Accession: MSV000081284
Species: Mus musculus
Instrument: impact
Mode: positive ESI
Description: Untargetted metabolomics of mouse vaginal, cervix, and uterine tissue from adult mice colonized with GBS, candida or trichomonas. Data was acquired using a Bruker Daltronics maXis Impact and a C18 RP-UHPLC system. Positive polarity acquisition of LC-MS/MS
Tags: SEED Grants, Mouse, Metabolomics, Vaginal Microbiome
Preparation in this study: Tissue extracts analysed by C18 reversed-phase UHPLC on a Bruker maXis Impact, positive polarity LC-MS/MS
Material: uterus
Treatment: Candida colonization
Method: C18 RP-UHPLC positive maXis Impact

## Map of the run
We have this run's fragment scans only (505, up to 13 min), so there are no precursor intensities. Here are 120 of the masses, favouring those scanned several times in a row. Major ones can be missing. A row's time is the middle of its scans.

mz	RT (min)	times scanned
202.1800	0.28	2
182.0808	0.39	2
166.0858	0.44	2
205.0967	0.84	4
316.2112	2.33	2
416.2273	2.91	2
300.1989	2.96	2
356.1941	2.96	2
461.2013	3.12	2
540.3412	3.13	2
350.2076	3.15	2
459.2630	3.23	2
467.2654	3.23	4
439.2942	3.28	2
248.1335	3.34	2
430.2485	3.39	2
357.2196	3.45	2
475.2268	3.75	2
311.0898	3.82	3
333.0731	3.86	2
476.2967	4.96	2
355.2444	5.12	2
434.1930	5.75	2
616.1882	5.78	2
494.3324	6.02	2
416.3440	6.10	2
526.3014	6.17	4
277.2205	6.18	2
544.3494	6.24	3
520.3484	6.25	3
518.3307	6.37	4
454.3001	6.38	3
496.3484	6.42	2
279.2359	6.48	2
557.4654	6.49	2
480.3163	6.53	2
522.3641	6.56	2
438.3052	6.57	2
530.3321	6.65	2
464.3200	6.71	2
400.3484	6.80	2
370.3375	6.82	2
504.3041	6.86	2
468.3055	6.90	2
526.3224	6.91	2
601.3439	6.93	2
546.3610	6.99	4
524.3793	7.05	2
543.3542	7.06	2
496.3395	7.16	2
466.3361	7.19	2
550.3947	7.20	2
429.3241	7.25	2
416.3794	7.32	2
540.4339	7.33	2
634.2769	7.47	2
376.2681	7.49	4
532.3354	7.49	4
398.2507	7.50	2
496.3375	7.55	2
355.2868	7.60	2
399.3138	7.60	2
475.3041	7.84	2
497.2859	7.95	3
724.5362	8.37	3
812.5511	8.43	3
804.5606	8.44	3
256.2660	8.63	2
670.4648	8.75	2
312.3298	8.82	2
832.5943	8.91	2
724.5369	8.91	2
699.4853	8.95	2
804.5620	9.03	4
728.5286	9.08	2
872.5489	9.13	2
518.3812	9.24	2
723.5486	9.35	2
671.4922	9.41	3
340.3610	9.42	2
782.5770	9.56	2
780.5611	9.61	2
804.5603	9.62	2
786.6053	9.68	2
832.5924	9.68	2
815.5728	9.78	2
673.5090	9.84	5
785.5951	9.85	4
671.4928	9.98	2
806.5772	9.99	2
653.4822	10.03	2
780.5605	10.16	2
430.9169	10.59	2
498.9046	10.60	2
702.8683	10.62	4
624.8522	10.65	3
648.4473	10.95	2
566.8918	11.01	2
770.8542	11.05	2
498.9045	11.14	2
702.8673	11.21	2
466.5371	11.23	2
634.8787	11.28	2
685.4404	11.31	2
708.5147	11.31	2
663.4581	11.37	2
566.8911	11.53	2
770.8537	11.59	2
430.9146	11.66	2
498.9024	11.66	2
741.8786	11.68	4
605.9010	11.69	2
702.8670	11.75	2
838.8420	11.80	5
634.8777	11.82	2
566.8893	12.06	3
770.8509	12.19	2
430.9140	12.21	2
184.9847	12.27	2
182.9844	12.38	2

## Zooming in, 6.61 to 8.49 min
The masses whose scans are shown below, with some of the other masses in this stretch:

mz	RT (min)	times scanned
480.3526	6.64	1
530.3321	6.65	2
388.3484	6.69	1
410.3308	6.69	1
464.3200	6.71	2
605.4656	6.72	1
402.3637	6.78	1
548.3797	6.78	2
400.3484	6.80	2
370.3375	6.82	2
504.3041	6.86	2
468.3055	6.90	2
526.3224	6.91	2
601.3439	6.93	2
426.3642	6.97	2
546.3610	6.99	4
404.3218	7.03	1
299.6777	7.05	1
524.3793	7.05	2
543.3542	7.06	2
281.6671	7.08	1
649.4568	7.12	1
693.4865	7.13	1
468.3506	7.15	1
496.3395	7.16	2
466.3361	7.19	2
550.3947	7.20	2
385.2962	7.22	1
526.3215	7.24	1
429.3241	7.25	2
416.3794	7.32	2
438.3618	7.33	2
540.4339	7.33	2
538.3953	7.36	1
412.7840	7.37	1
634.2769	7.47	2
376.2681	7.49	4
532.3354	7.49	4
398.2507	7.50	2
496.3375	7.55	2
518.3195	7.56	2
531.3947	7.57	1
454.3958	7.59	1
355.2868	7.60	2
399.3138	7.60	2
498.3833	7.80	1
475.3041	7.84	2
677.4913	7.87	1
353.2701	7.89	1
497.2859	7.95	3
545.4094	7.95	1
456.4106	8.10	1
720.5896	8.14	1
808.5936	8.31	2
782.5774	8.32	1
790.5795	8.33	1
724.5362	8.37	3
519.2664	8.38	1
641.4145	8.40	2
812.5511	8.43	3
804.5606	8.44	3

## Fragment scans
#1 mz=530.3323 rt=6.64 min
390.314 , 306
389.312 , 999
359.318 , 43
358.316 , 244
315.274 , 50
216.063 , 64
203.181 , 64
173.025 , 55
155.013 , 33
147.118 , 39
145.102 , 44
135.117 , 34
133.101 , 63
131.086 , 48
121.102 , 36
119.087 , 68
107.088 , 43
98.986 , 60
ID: Losses from the precursor: C2H8NO4P to 389.312. Small ions: 133.101 C10H13+, 119.087 C9H11+.

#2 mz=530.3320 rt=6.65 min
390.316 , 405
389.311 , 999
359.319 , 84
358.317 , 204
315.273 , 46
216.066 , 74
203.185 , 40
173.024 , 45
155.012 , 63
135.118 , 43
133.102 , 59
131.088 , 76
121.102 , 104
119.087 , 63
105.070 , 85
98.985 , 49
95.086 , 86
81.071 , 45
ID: Losses from the precursor: C2H8NO4P to 389.311. Small ions: 133.102 C10H13+, 121.102 C9H13+, 105.070 C8H9+, 95.086 C7H11+.

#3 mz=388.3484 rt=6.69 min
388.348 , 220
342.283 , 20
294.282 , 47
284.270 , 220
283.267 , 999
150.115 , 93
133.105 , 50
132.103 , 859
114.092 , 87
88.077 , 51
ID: Small ions: 114.092 C6H12NO+, 88.077 C4H10NO+.

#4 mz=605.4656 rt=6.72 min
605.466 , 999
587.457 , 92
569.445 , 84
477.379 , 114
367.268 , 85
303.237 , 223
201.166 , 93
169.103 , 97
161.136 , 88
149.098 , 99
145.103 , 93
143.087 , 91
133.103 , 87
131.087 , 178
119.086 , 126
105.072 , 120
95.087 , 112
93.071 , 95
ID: The ion at 303.237 would be the monomer if this is a proton-bound dimer. Losses from the precursor: H2O to 587.457, 2 H2O to 569.445. Small ions: 131.087 C10H11+, 119.086 C9H11+.

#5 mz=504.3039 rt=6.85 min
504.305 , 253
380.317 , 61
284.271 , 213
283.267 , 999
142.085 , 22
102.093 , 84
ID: Tentative composition C23H48NNaO7P+. A better scan would help confirm this.

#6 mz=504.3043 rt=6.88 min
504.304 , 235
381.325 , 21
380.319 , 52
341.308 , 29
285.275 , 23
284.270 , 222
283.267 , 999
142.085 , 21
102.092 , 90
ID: The ion is C23H48NNaO7P+. A better scan would help confirm this.

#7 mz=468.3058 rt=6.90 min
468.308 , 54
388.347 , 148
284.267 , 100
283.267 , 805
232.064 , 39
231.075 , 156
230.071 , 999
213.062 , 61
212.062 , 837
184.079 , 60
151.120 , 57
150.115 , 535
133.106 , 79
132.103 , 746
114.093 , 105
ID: Losses from the precursor: SO3 to 388.347. Small ions: 132.103 C6H14NO2+.

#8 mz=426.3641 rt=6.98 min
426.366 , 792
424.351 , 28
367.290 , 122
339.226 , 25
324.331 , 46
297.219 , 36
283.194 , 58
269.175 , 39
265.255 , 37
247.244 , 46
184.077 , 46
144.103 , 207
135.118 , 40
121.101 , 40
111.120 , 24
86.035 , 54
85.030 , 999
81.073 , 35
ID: Losses from the precursor: C3H9N to 367.290. Small ions: 144.103 C7H14NO2+.

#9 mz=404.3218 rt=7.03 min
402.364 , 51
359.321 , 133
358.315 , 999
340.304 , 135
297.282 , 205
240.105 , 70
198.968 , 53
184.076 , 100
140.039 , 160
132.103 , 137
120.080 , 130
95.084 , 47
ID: Losses from the precursor: CH2O2 to 358.315. Small ions: 120.080 C8H10N+. Ranked ion formulas (unconfirmed): C22H46NO3S+ 0.13.

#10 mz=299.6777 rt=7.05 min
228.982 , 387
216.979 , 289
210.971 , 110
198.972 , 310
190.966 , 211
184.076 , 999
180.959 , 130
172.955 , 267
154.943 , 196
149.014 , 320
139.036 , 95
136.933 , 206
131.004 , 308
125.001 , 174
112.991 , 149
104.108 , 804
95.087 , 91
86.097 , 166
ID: Small ions: 95.087 C7H11+, 86.097 C5H12N+.

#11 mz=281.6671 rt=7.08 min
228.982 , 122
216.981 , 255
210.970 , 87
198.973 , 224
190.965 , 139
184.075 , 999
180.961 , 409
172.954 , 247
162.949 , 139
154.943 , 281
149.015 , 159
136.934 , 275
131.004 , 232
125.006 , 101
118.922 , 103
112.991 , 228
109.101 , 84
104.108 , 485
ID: No confident match or formula.

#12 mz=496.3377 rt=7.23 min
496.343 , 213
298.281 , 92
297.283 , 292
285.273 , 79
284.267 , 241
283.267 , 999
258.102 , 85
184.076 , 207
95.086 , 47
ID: Tentative composition C24H51NO7P+. A better scan would help confirm this.

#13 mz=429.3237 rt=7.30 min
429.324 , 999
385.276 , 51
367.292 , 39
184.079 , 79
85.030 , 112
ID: Tentative composition C24H45O6+. A better scan would help confirm this.

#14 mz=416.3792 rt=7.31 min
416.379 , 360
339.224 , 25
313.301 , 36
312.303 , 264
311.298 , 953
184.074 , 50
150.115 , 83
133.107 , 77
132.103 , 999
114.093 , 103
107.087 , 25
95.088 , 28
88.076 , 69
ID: Small ions: 132.103 C6H14NO2+, 88.076 C4H10NO+.

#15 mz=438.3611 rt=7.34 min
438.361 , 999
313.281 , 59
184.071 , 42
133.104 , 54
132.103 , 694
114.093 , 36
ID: Small ions: 132.103 C6H14NO2+, 114.093 C6H12NO+. Ranked ion formulas (unconfirmed): C26H48NO4+ 0.14.

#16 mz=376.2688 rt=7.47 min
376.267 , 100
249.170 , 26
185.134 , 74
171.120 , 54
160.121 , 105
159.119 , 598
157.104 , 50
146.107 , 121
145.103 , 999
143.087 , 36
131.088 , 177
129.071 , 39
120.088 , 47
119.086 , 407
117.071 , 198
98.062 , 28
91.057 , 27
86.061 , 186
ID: Small ions: 119.086 C9H11+, 117.071 C9H9+.

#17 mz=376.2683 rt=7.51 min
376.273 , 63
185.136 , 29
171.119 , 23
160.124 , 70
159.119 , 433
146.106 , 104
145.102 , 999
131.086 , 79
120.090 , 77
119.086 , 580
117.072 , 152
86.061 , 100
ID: Small ions: 145.102 C11H13+, 131.086 C10H11+, 119.086 C9H11+, 86.061 C4H8NO+.

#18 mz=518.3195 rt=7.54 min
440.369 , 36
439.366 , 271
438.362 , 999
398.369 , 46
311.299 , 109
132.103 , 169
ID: Losses from the precursor: SO3 to 438.362. Small ions: 132.103 C6H14NO2+.

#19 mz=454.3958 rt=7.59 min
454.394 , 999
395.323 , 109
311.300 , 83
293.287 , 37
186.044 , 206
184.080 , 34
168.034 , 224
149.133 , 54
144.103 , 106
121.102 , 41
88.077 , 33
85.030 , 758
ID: Losses from the precursor: C3H9N to 395.323. Small ions: 149.133 C11H17+, 121.102 C9H13+, 85.030 C4H5O2+.

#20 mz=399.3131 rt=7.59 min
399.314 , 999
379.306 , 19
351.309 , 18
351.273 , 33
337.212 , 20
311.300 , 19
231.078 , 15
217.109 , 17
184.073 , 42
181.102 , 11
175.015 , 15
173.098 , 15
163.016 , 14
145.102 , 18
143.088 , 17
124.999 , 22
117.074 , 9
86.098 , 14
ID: Losses from the precursor: HF to 379.306, CH4S to 351.309. Small ions: 145.102 C11H13+.

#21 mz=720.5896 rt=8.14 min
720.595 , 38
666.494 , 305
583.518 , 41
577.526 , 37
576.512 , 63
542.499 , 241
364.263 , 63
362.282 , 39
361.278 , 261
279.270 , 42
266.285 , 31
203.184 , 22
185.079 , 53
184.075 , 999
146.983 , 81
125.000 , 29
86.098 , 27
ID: Tentative composition C40H83NO7P+. This spectrum alone may not be enough to confirm it. Estimated probability 0.68.
Peak formulas, by exact mass:
184.075 = C5H15NO4P+
279.270 = C19H35O+
576.512 = C33H71NO4P+
720.595 = precursor

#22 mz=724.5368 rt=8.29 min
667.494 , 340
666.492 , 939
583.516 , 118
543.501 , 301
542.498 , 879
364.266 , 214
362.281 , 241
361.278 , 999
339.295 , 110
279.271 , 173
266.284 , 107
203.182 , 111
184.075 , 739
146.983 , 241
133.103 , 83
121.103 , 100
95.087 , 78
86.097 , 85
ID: Losses from the precursor: C2H8NO4P to 583.516. Small ions: 133.103 C10H13+, 86.097 C5H12N+.

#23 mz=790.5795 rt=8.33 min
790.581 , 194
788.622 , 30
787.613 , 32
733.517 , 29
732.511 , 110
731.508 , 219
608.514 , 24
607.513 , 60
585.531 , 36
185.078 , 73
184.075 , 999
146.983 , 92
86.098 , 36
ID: Tentative composition C44H82NNaO7P+. Estimated probability 0.74.
Peak formulas, by exact mass:
146.983 = C4H4O4P+
607.513 = C41H67O3+
732.511 = C41H74NaO7P+•
790.581 = precursor

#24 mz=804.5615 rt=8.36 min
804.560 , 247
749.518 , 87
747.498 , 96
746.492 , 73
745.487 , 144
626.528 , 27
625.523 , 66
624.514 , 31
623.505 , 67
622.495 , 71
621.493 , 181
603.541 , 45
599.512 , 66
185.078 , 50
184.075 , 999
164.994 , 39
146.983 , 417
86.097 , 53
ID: Losses from the precursor: C3H9N to 745.487. Small ions: 86.097 C5H12N+.

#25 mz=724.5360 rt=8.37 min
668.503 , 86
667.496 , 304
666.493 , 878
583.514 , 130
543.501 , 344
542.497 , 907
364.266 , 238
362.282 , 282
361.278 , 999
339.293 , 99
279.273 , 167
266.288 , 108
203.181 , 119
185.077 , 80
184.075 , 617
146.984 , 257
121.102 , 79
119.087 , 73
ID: Small ions: 121.102 C9H13+.

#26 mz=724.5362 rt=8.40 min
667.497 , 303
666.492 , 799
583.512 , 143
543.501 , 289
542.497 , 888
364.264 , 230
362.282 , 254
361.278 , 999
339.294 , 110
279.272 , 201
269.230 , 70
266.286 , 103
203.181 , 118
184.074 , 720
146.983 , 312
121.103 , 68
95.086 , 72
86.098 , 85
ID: Small ions: 95.086 C7H11+, 86.098 C5H12N+.

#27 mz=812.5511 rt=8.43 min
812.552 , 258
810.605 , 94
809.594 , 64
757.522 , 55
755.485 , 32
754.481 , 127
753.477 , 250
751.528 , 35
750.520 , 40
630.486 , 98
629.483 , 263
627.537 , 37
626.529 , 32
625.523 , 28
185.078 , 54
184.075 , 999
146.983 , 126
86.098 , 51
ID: Losses from the precursor: C3H9N to 753.477. Small ions: 86.098 C5H12N+.

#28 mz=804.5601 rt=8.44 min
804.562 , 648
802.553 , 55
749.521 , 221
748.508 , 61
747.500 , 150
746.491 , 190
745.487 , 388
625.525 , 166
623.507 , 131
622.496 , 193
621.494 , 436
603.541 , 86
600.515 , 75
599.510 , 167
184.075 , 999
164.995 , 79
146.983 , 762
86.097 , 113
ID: Losses from the precursor: C3H9N to 745.487. Small ions: 86.097 C5H12N+.

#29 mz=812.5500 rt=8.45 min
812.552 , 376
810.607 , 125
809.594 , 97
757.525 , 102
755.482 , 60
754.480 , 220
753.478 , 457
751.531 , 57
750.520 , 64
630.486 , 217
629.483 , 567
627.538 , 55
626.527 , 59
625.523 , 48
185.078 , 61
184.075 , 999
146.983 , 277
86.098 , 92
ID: Tentative composition C44H79NO10P+. A better scan would help confirm this. Estimated probability 0.66.
Peak formulas, by exact mass:
184.075 = C12H10NO+
625.523 = C41H69O4+
626.527 = C37H73NO4P+
627.538 = C41H71O4+
751.531 = C43H76O8P+
757.525 = C41H76NO9P+•
812.552 = precursor

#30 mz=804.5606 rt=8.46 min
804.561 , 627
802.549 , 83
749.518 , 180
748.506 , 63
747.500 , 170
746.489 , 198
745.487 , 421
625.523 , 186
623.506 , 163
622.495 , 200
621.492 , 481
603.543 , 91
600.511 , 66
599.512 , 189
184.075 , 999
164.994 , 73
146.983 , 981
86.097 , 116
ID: Likely the lipid PC 38:7 (C46H78NO8P, [M+H]+). A better scan would help confirm this. Estimated probability 0.82.
Peak formulas, by exact mass:
86.097 = C5H12N+
745.487 = C43H70O8P+
747.500 = C43H72O8P+
749.518 = C43H74O8P+
804.561 = precursor

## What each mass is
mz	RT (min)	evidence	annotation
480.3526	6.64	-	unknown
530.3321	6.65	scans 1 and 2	unknown
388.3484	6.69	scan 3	unknown
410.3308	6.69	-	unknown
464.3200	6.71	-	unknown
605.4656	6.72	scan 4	unknown
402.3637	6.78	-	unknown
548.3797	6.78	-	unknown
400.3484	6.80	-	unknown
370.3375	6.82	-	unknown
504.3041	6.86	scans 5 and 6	tentatively C23H48NNaO7P+
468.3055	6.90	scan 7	unknown
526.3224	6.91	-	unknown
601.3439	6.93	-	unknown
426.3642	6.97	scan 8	unknown
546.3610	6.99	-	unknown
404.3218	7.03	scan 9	unknown
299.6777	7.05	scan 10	unknown
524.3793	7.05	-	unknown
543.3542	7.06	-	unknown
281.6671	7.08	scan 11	unknown
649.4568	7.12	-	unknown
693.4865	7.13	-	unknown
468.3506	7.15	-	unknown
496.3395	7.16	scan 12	tentatively C24H51NO7P+
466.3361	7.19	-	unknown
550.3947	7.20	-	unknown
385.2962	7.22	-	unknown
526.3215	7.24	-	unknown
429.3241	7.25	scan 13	tentatively C24H45O6+
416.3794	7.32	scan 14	unknown
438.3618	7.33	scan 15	unknown
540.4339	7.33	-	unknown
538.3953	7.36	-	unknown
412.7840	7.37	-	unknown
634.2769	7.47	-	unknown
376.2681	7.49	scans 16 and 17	unknown
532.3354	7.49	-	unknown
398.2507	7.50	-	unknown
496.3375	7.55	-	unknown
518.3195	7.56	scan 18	unknown
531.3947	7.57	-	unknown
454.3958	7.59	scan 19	unknown
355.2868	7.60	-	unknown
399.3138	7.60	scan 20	unknown
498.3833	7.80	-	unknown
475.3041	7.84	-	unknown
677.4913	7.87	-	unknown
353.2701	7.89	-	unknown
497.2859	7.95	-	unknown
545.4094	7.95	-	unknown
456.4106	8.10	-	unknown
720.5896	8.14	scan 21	tentatively C40H83NO7P+
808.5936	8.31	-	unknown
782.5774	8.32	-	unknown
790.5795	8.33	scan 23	tentatively C44H82NNaO7P+
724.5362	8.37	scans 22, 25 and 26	unknown
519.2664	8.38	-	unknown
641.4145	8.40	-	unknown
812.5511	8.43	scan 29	tentatively C44H79NO10P+
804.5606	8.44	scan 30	likely PC 38:7, C46H78NO8P [M+H]+